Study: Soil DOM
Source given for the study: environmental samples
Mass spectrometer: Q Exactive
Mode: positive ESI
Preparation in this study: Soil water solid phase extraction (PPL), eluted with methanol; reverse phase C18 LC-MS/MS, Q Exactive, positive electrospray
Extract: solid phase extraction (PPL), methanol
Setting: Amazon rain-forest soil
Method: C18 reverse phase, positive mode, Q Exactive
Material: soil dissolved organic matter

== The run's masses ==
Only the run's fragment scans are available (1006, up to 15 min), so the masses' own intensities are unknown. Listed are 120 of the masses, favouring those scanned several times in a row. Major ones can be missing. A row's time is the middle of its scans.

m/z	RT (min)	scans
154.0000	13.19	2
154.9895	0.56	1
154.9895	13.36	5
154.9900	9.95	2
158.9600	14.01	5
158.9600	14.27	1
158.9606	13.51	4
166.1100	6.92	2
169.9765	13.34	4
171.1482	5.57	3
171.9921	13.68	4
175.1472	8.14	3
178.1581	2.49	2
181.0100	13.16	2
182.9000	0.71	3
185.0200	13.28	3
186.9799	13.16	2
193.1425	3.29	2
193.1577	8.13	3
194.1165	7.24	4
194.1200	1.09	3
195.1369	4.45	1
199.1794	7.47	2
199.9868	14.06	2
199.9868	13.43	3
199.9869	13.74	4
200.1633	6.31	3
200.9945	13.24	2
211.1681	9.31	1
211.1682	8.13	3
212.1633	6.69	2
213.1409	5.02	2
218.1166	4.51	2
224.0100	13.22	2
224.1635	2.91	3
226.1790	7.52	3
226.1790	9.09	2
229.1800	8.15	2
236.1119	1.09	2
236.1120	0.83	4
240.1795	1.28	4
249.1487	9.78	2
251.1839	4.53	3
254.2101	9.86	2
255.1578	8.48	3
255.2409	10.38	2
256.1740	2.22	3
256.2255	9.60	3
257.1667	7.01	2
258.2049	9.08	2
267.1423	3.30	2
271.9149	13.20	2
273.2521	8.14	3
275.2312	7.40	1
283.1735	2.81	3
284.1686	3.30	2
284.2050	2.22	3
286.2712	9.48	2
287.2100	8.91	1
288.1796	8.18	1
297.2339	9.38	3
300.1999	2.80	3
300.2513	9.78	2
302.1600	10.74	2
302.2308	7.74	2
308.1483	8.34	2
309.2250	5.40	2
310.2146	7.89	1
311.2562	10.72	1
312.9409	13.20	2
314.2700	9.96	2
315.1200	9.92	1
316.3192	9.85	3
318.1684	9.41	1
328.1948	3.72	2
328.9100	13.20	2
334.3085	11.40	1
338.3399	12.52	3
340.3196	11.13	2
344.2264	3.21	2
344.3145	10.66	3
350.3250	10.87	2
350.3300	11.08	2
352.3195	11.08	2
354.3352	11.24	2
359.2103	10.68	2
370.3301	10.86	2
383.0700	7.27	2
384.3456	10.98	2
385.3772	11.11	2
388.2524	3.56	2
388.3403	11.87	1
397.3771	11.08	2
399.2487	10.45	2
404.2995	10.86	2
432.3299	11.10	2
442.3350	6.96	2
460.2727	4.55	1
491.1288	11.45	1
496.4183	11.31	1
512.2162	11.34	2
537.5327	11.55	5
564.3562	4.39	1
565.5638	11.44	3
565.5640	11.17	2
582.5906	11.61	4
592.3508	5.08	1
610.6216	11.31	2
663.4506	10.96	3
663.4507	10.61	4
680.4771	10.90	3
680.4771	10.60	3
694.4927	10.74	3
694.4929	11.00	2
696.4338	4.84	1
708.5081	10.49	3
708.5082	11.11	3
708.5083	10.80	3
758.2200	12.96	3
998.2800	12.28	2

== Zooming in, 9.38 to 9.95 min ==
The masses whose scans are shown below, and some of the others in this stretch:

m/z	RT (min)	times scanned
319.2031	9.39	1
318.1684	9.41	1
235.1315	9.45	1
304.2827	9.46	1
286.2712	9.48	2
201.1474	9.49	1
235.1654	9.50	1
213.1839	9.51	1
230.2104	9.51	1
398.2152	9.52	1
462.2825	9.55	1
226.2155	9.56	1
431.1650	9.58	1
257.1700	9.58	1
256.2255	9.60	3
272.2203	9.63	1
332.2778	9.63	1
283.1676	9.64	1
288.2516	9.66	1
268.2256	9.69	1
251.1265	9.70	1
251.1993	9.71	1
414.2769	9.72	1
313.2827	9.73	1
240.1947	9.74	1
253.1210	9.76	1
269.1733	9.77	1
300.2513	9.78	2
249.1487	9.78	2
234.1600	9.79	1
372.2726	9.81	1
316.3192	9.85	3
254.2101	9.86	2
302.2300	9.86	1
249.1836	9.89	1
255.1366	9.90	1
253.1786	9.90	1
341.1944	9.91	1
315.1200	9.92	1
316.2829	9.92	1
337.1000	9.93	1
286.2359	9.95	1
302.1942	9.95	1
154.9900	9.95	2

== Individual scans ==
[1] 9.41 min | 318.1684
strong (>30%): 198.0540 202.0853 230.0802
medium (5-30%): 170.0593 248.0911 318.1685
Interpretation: The ion is C18H24NO4+. Confidence 0.97.
Peaks: 170.0593 = C11H8NO+ | 202.0853 = C12H12NO2+ | 230.0802 = C13H12NO3+ | 248.0911 = C13H14NO4+ | 318.1685 = C18H24NO4+ (precursor)

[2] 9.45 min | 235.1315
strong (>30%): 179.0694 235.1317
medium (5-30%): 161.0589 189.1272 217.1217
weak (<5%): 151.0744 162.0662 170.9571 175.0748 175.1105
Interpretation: The ion is C14H19O3+. Confidence 1.00.
Peaks: 151.0744 = C9H11O2+ | 161.0589 = C10H9O2+ | 175.0748 = C11H11O2+ | 175.1105 = C12H15O+ | 179.0694 = C10H11O3+ | 189.1272 = C13H17O+ | 217.1217 = C14H17O2+ | 235.1317 = C14H19O3+ (precursor)

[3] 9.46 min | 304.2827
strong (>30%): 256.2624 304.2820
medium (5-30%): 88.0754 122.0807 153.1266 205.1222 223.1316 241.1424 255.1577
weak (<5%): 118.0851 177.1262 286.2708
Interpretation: The ion is C17H38NO3+. Confidence 0.95.
Structure candidates for C17H37NO3 [M+H]+, most likely first: N,N-bis(2-hydroxyethyl)tridecan-1-amine oxide, CCCCCCCCCCCCC[N+]([O-])(CCO)CCO 39% | not listed 61%
Peaks: 88.0754 = C4H10NO+ | 118.0851 = C5H12NO2+ | 122.0807 = C4H12NO3+ | 153.1266 = C10H17O+ | 256.2624 = C16H34NO+ | 304.2820 = C17H38NO3+ (precursor)

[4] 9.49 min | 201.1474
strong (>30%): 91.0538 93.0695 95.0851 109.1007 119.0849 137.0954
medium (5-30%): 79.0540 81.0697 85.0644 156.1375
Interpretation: The ion is C11H21O3+. Confidence 1.00.
Peaks: 79.0540 = C6H7+ | 81.0697 = C6H9+ | 85.0644 = C5H9O+ | 91.0538 = C7H7+ | 93.0695 = C7H9+ | 95.0851 = C7H11+ | 109.1007 = C8H13+ | 119.0849 = C9H11+ | 137.0954 = C9H13O+

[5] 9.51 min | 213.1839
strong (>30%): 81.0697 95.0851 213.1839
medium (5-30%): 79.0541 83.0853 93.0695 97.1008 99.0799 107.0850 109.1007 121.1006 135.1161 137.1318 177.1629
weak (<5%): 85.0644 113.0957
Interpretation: The ion is C13H25O2+. Confidence 1.00.
Peaks: 79.0541 = C6H7+ | 81.0697 = C6H9+ | 83.0853 = C6H11+ | 85.0644 = C5H9O+ | 93.0695 = C7H9+ | 95.0851 = C7H11+ | 97.1008 = C7H13+ | 99.0799 = C6H11O+ | 107.0850 = C8H11+ | 109.1007 = C8H13+ | 113.0957 = C7H13O+ | 135.1161 = C10H15+ | 137.1318 = C10H17+ | 177.1629 = C13H21+ | 213.1839 = C13H25O2+ (precursor)

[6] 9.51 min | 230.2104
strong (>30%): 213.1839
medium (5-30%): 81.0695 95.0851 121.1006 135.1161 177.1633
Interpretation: Likely formula C13H24O2 ([M+NH4]+, ion C13H28NO2+). Confidence 0.96. Likely class: Organooxygen compounds.
Structure candidates for C13H24O2 [M+NH4]+, most likely first: 11-methyldodecane-2,10-dione, CC(=O)CCCCCCCC(=O)C(C)C 8% | tridecane-2,12-dione, CC(=O)CCCCCCCCCC(C)=O 5% | not listed 87%
Peaks: 81.0695 = C6H9+ | 95.0851 = C7H11+ | 121.1006 = C9H13+ | 135.1161 = C10H15+ | 177.1633 = C13H21+ | 213.1839 = C13H25O2+

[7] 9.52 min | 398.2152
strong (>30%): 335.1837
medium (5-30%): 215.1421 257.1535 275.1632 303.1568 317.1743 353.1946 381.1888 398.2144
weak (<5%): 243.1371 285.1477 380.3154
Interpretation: Likely formula C20H28O7 ([M+NH4]+, ion C20H32NO7+). Confidence 0.97.
Peaks: 215.1421 = C15H19O+ | 257.1535 = C17H21O2+ | 275.1632 = C17H23O3+ | 285.1477 = C18H21O3+ | 303.1568 = C18H23O4+ | 317.1743 = C19H25O4+ | 335.1837 = C19H27O5+ | 353.1946 = C19H29O6+ | 381.1888 = C20H29O7+ | 398.2144 = C20H32NO7+ (precursor)

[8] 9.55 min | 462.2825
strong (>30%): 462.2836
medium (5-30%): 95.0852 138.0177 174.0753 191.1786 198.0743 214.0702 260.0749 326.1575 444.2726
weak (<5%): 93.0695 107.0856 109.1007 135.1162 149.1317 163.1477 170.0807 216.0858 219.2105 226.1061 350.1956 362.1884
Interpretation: Tentative composition C26H40NO6+. Confidence 0.81.
Peaks: 93.0695 = C7H9+ | 95.0852 = C7H11+ | 107.0856 = C8H11+ | 109.1007 = C8H13+ | 135.1162 = C10H15+ | 138.0177 = C6H4NO3+ | 149.1317 = C11H17+ | 163.1477 = C12H19+ | 170.0807 = C8H12NO3+ | 174.0753 = C7H12NO4+ | 191.1786 = C14H23+ | 198.0743 = C9H12NO4+ | 214.0702 = C9H12NO5+ | 216.0858 = C9H14NO5+ | 219.2105 = C16H27+ | 226.1061 = C11H16NO4+ | 326.1575 = C16H24NO6+ | 350.1956 = C19H28NO5+ | 444.2726 = C26H38NO5+ | 462.2836 = C26H40NO6+ (precursor)

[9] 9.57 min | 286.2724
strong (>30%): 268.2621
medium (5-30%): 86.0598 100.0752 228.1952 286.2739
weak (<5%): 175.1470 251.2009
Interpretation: Likely formula C17H35NO2 ([M+H]+, ion C17H36NO2+). Confidence 0.87.
Peaks: 86.0598 = C4H8NO+ | 100.0752 = C5H10NO+ | 228.1952 = C13H26NO2+ | 268.2621 = C17H34NO+ | 286.2739 = C17H36NO2+ (precursor)

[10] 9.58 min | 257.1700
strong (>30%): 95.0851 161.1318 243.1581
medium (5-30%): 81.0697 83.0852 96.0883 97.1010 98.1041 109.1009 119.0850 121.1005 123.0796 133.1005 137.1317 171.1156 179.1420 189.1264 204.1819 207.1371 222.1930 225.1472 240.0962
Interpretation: By mass alone: 81.0697 C6H9+.

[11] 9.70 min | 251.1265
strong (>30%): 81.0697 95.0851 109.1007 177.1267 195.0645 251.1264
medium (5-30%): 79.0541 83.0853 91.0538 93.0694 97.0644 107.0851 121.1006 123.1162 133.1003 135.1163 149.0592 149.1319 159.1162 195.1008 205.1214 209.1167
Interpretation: The ion is C14H19O4+. Confidence 1.00.
Peaks: 79.0541 = C6H7+ | 81.0697 = C6H9+ | 83.0853 = C6H11+ | 91.0538 = C7H7+ | 93.0694 = C7H9+ | 95.0851 = C7H11+ | 97.0644 = C6H9O+ | 107.0851 = C8H11+ | 109.1007 = C8H13+ | 121.1006 = C9H13+ | 123.1162 = C9H15+ | 133.1003 = C10H13+ | 135.1163 = C10H15+ | 149.0592 = C9H9O2+ | 149.1319 = C11H17+ | 159.1162 = C12H15+ | 177.1267 = C12H17O+ | 195.0645 = C10H11O4+ | 195.1008 = C11H15O3+ | 205.1214 = C13H17O2+ | 209.1167 = C12H17O3+ | 251.1264 = C14H19O4+ (precursor)

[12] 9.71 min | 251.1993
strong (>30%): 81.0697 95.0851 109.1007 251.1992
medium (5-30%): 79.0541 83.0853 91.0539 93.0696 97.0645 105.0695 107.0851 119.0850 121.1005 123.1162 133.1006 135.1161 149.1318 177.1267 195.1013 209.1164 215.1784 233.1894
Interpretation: The ion is C16H27O2+. Confidence 1.00.
Peaks: 79.0541 = C6H7+ | 81.0697 = C6H9+ | 83.0853 = C6H11+ | 91.0539 = C7H7+ | 93.0696 = C7H9+ | 95.0851 = C7H11+ | 97.0645 = C6H9O+ | 105.0695 = C8H9+ | 107.0851 = C8H11+ | 109.1007 = C8H13+ | 119.0850 = C9H11+ | 121.1005 = C9H13+ | 123.1162 = C9H15+ | 133.1006 = C10H13+ | 135.1161 = C10H15+ | 149.1318 = C11H17+ | 177.1267 = C12H17O+ | 215.1784 = C16H23+ | 233.1894 = C16H25O+ | 251.1992 = C16H27O2+ (precursor)

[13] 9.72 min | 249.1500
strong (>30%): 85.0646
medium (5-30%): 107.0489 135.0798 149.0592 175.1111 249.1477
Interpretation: By mass alone: 107.0489 C7H7O+, 85.0646 C5H9O+.

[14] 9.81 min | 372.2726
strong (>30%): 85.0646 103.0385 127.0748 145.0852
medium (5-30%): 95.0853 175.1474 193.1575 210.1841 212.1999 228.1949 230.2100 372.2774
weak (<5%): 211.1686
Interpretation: The ion is C20H38NO5+. Confidence 0.93.
Peaks: 85.0646 = C5H9O+ | 95.0853 = C7H11+ | 103.0385 = C4H7O3+ | 127.0748 = C7H11O2+ | 145.0852 = C7H13O3+ | 175.1474 = C13H19+ | 193.1575 = C13H21O+ | 210.1841 = C13H24NO+ | 211.1686 = C13H23O2+ | 212.1999 = C13H26NO+ | 228.1949 = C13H26NO2+ | 230.2100 = C13H28NO2+

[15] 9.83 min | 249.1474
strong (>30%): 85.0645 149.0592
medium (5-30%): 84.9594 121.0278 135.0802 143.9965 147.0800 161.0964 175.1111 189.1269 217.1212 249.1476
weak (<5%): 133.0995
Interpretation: The ion is C15H21O3+. Confidence 1.00.
Peaks: 85.0645 = C5H9O+ | 121.0278 = C7H5O2+ | 135.0802 = C9H11O+ | 147.0800 = C10H11O+ | 149.0592 = C9H9O2+ | 175.1111 = C12H15O+ | 189.1269 = C13H17O+ | 217.1212 = C14H17O2+ | 249.1476 = C15H21O3+ (precursor)

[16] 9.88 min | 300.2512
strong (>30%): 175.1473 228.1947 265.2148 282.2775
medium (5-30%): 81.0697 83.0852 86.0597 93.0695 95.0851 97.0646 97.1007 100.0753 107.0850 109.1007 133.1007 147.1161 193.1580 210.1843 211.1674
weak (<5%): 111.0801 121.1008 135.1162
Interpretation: Precursor loses H2O + NH3 to 265.2148. By mass alone: 109.1007 C8H13+, 100.0753 C5H10NO+, 97.1007 C7H13+, 97.0646 C6H9O+, 95.0851 C7H11+, 93.0695 C7H9+, 86.0597 C4H8NO+, 83.0852 C6H11+, 81.0697 C6H9+.

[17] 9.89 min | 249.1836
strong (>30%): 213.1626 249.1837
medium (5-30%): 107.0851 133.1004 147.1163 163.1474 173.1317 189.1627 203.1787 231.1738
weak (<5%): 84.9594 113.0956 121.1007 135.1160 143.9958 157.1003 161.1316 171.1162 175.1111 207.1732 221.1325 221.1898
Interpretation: The ion is C16H25O2+. Confidence 1.00.
Peaks: 107.0851 = C8H11+ | 113.0956 = C7H13O+ | 121.1007 = C9H13+ | 133.1004 = C10H13+ | 135.1160 = C10H15+ | 147.1163 = C11H15+ | 161.1316 = C12H17+ | 163.1474 = C12H19+ | 171.1162 = C13H15+ | 173.1317 = C13H17+ | 175.1111 = C12H15O+ | 189.1627 = C14H21+ | 203.1787 = C15H23+ | 207.1732 = C14H23O+ | 213.1626 = C16H21+ | 221.1898 = C15H25O+ | 231.1738 = C16H23O+ | 249.1837 = C16H25O2+ (precursor)

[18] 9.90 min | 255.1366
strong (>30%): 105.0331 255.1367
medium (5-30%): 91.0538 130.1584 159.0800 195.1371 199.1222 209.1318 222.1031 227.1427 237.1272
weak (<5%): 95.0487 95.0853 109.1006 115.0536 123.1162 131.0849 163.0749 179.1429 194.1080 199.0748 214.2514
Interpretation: The ion is C17H19O2+. Confidence 1.00.
Peaks: 91.0538 = C7H7+ | 95.0487 = C6H7O+ | 95.0853 = C7H11+ | 105.0331 = C7H5O+ | 109.1006 = C8H13+ | 115.0536 = C9H7+ | 123.1162 = C9H15+ | 131.0849 = C10H11+ | 159.0800 = C11H11O+ | 163.0749 = C10H11O2+ | 194.1080 = C15H14+• | 199.0748 = C13H11O2+ | 209.1318 = C16H17+ | 222.1031 = C16H14O+• | 227.1427 = C16H19O+ | 237.1272 = C17H17O+ | 255.1367 = C17H19O2+ (precursor)

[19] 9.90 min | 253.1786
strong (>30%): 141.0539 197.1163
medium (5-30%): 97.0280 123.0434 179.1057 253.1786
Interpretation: Likely formula C15H24O3 ([M+H]+, ion C15H25O3+). Confidence 0.94.
Structure candidates for C15H24O3 [M+H]+, most likely first: 5,7-ditert-butyl-8-oxabicyclo[3.2.1]octane-3,6-dione, CC(C)(C)C1C(=O)C2(C(C)(C)C)CC(=O)CC1O2 9% | CC(C)(C)CC(=O)C=CC=CC(=O)OC(C)(C)C (in silico) 4% | not listed 87%
Peaks: 97.0280 = C5H5O2+ | 123.0434 = C7H7O2+ | 141.0539 = C7H9O3+ | 179.1057 = C11H15O2+ | 197.1163 = C11H17O3+ | 253.1786 = C15H25O3+ (precursor)

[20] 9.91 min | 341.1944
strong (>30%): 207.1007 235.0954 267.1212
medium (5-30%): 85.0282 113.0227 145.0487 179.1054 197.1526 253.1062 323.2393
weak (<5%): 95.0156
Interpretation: Likely formula C18H28O6 ([M+H]+, ion C18H29O6+). Confidence 0.90.
Peaks: 85.0282 = C4H5O2+ | 113.0227 = C5H5O3+ | 145.0487 = C6H9O4+ | 179.1054 = C11H15O2+ | 197.1526 = C12H21O2+ | 207.1007 = C12H15O3+ | 253.1062 = C13H17O5+ | 267.1212 = C14H19O5+

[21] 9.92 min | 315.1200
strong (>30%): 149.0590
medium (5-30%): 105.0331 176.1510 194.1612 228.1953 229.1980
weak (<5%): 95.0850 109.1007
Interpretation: Tentative formulas, best first: C18H19O5+ 0.20.

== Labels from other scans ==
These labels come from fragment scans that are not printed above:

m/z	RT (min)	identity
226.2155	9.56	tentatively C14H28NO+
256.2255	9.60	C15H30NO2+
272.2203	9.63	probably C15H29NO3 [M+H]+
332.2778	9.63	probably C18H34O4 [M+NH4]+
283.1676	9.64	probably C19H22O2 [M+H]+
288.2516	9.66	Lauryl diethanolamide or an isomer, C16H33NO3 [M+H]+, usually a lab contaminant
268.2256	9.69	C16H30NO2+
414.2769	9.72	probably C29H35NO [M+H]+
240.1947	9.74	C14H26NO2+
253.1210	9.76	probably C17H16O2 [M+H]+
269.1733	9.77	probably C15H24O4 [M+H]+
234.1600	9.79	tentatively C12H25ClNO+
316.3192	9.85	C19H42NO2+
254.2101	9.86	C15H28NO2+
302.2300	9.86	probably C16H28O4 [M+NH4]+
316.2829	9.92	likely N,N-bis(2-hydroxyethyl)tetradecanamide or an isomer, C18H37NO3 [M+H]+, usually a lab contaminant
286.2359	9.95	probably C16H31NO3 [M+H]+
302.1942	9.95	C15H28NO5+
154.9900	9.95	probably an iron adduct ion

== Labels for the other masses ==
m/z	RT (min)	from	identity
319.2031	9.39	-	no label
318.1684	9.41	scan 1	C18H24NO4+
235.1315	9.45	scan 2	C14H19O3+
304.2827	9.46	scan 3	C17H38NO3+
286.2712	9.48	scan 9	probably C17H35NO2 [M+H]+
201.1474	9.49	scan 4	C11H21O3+
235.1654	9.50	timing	probably [M+Na]+ of the molecule that gives 230.2104 (C13H24O2)
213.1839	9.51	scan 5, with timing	probably [M+H]+ of the molecule that gives 230.2104 (C13H24O2)
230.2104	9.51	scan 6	probably C13H24O2 [M+NH4]+
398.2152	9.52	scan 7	probably C20H28O7 [M+NH4]+
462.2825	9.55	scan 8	tentatively C26H40NO6+
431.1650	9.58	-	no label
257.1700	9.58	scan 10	no label
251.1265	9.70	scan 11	C14H19O4+
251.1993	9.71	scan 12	C16H27O2+
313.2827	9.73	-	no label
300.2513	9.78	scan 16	no label
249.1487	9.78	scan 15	C15H21O3+
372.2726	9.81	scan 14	C20H38NO5+
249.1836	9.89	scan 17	C16H25O2+
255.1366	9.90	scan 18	C17H19O2+
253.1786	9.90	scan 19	probably C15H24O3 [M+H]+
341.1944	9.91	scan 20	probably C18H28O6 [M+H]+
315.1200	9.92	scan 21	no label
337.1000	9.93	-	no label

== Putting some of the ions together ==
- At 9.51 min, 3 masses probably come from one molecule, C13H24O2: 230.2104 [M+NH4]+, 213.1839 [M+H]+ and 235.1654 [M+Na]+.